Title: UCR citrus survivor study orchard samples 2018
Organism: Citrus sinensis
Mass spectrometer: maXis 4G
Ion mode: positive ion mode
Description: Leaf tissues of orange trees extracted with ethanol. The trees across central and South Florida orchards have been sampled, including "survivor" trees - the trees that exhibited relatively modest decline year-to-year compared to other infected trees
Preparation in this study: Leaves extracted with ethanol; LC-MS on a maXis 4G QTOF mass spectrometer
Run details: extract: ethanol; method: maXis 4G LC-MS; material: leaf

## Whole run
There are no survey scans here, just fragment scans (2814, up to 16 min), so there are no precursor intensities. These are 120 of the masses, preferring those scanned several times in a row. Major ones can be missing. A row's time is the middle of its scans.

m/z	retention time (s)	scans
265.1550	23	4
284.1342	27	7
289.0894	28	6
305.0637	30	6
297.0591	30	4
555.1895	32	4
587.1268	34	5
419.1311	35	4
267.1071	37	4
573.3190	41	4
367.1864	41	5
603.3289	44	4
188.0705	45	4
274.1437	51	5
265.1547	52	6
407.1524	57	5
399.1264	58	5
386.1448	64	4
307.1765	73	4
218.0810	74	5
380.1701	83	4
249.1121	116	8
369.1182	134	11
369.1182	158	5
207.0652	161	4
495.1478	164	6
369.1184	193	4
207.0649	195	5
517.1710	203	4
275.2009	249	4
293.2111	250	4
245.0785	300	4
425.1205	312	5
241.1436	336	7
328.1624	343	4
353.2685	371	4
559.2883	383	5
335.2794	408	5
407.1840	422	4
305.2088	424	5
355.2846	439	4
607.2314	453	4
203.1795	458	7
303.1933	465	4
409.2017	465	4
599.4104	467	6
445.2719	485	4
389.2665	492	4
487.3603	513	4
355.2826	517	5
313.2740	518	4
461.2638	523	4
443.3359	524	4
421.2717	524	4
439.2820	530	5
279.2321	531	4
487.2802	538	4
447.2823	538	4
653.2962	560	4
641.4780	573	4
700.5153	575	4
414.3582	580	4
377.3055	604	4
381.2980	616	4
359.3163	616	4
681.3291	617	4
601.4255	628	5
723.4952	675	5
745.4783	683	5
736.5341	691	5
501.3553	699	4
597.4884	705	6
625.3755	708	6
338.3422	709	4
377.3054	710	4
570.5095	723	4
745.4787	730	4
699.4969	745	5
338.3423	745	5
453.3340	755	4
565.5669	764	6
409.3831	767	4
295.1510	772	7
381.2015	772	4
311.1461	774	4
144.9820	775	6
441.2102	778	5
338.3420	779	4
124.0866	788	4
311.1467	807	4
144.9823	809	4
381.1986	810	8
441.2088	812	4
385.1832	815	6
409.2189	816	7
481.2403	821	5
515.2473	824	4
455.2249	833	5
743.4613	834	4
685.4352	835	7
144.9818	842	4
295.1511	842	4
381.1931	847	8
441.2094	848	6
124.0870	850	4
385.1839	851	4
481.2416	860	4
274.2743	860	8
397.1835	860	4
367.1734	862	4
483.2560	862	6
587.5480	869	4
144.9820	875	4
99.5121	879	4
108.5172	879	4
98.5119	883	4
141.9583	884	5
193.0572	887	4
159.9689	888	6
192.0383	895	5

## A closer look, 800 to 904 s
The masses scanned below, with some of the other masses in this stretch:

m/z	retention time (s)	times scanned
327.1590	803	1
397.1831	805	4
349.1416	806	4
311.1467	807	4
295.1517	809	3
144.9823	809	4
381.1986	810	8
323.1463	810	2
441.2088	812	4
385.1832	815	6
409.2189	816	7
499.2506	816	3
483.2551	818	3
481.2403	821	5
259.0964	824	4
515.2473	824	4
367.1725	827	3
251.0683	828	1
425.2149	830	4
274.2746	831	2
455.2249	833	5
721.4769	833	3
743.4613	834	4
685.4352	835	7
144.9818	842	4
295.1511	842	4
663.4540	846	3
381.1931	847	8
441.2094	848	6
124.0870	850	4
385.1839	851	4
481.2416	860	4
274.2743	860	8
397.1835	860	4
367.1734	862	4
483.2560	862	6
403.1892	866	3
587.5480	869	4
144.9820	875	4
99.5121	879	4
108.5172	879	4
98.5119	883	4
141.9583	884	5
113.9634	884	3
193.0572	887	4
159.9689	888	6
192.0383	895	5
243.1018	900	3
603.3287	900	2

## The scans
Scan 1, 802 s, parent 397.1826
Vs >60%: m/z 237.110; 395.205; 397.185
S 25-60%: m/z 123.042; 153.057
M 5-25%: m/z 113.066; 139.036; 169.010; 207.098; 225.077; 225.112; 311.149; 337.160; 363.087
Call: No confident formula. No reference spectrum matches.

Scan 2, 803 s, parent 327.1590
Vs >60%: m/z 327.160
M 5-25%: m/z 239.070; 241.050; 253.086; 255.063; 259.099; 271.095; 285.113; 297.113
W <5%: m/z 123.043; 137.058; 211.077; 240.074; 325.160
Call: Ion formula probably C20H23O4+. A better scan would help confirm this.

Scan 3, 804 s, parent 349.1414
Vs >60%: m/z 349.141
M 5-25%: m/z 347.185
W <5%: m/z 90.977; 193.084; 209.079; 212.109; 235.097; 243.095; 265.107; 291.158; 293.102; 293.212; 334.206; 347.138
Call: The ion is C20H22NaO4+. Another ion of the same compound would help confirm this.

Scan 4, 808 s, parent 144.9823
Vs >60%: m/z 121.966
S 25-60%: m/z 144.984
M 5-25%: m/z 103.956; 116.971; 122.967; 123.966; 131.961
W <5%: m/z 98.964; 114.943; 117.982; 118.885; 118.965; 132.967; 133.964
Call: Likely inorganic or metal-containing ion.

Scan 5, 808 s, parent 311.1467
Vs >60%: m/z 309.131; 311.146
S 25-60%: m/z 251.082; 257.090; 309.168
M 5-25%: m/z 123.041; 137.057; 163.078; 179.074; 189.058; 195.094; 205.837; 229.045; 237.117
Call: Ion formula probably C14H24NaO6+. A better scan would help confirm this.

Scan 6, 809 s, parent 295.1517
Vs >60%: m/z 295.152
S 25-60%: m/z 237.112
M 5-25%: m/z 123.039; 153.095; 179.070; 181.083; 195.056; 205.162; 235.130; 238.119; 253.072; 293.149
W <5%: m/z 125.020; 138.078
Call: Ion formula probably C14H24NaO5+. A better scan would help confirm this.

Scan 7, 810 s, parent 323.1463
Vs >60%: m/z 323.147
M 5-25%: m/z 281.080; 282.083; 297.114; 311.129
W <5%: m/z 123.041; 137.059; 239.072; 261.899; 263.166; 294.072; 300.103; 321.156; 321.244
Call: Ion formula probably C15H24NaO6+. The call may need more than this one scan.

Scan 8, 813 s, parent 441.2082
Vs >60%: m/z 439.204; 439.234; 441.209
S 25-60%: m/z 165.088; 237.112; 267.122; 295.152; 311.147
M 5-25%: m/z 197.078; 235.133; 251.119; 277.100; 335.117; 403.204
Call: No confident formula. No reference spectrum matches.

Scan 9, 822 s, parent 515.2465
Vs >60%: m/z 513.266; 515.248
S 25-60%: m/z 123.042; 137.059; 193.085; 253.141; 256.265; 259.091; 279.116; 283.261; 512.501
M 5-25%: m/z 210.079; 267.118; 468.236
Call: Ion formula probably C21H35N6O9+. The call may need more than this one scan.
Peaks: m/z 137.059 C8H9O2+ | m/z 193.085 C11H13O3+ | m/z 210.079 C13H10N2O+• | m/z 253.141 C10H17N6O2+ | m/z 267.118 C9H19N2O7+ | m/z 515.248 precursor

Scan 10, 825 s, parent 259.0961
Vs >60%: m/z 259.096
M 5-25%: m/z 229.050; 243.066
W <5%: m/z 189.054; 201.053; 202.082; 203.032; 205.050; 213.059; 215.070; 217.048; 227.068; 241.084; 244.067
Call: The ion is C15H15O4+. A better scan would help confirm this.
Candidates for C15H14O4 [M+H]+, with the chance of each: Xanthoxyletin, COc1c2c(cc3oc(=O)ccc13)OC(C)(C)C=C2: 17% | Alloxanthoxyletin, COc1cc2oc(=O)ccc2c2c1C=CC(C)(C)O2: 8% | 5-Methoxyseselin, COc1cc2c(c3oc(=O)ccc13)C=CC(C)(C)O2: 7% | none of these: 68%
Peaks: m/z 189.054 C11H9O3+ | m/z 201.053 C12H9O3+ | m/z 205.050 C11H9O4+ | m/z 215.070 C13H11O3+ | m/z 217.048 C12H9O4+ | m/z 229.050 C13H9O4+ | m/z 259.096 precursor

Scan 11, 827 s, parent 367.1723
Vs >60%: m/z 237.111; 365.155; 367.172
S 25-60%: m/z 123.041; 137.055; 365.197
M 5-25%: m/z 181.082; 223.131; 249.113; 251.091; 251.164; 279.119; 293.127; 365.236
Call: Ion formula probably C17H28NaO7+. The call may need more than this one scan.

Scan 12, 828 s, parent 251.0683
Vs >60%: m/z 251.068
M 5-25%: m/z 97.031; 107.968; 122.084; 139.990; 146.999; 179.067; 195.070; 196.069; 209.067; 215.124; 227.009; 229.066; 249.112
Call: Ion formula probably C14H12NaO3+. Another ion of the same compound would help confirm this.

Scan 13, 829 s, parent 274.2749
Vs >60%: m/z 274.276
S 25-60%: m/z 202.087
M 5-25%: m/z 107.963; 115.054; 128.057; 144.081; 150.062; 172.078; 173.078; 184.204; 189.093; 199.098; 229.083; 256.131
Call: No confident formula. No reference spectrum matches.

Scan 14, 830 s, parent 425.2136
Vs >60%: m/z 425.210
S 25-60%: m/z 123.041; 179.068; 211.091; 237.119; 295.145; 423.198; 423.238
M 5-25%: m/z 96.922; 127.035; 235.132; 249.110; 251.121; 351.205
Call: No confident formula. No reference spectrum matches.

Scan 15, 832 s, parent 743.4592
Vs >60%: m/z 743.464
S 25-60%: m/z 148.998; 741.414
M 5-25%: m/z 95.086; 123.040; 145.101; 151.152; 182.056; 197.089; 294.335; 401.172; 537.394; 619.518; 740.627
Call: Ion formula probably C41H69NaO8P+. Another ion of the same compound would help confirm this.

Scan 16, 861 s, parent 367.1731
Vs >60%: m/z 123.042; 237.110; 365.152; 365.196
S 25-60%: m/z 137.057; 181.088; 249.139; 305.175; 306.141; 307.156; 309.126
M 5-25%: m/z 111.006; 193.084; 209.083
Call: Ion formula probably C17H28NaO7+. The call may need more than this one scan.

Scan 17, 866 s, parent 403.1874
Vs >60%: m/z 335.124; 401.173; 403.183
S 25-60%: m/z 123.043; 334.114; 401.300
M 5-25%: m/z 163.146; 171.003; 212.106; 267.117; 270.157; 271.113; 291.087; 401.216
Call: Mass differences fit C5H8 to 335.124. No confident formula. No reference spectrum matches.

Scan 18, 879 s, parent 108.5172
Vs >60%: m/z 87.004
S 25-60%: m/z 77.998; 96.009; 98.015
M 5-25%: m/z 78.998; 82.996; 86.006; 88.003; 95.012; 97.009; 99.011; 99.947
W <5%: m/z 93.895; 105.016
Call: No confident formula. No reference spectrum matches.

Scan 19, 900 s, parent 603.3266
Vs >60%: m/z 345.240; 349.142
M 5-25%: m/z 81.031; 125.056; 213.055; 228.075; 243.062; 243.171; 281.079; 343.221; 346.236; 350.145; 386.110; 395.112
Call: Ion formula probably C35H48NaO7+.
Peaks: m/z 81.031 C3H6NaO+ | m/z 125.056 C5H10NaO2+ | m/z 228.075 C12H13NaO3+• | m/z 243.062 C12H12NaO4+ | m/z 243.171 C15H24NaO+ | m/z 281.079 C15H14NaO4+ | m/z 345.240 C20H34NaO3+

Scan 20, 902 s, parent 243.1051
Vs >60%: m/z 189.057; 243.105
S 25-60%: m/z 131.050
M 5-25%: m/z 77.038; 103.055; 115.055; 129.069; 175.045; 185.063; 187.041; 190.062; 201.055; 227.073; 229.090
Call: Mass differences fit C4H8 to 187.041. Low-mass fragments fit 77.038 C6H5+. No confident formula. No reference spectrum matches.

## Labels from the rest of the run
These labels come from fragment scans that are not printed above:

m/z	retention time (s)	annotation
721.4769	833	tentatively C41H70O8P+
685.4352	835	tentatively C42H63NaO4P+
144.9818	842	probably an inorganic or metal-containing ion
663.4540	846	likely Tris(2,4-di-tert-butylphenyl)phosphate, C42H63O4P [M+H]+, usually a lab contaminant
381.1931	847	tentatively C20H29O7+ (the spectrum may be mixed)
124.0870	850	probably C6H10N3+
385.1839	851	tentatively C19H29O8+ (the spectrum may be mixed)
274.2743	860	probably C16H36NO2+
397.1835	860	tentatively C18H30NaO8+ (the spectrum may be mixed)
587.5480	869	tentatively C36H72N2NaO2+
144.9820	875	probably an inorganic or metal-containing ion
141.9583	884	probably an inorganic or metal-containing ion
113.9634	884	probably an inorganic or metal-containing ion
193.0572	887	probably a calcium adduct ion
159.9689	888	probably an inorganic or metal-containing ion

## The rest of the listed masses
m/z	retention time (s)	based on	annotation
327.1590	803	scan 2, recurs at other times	tentatively C20H23O4+ (perhaps background, or a peak's tail)
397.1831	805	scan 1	unknown
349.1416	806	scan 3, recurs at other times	probably C20H22NaO4+ (perhaps background, or a peak's tail)
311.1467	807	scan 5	tentatively C14H24NaO6+
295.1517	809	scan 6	tentatively C14H24NaO5+
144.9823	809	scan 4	probably an inorganic or metal-containing ion
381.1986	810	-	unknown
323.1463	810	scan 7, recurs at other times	tentatively C15H24NaO6+ (perhaps background, or a peak's tail)
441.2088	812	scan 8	unknown
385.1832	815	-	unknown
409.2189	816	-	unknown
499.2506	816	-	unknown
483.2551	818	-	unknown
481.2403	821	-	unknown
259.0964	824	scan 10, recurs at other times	probably C15H15O4+ (perhaps background, or a peak's tail)
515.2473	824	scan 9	tentatively C21H35N6O9+
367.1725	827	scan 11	tentatively C17H28NaO7+
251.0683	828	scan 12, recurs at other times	tentatively C14H12NaO3+ (perhaps background, or a peak's tail)
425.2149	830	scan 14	unknown
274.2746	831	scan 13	unknown
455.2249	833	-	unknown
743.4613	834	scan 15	tentatively C41H69NaO8P+
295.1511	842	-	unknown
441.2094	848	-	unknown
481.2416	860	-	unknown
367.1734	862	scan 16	tentatively C17H28NaO7+
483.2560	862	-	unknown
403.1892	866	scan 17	unknown
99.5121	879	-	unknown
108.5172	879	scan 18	unknown
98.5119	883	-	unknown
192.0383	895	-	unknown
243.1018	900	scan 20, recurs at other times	unknown (perhaps background, or a peak's tail)
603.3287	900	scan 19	tentatively C35H48NaO7+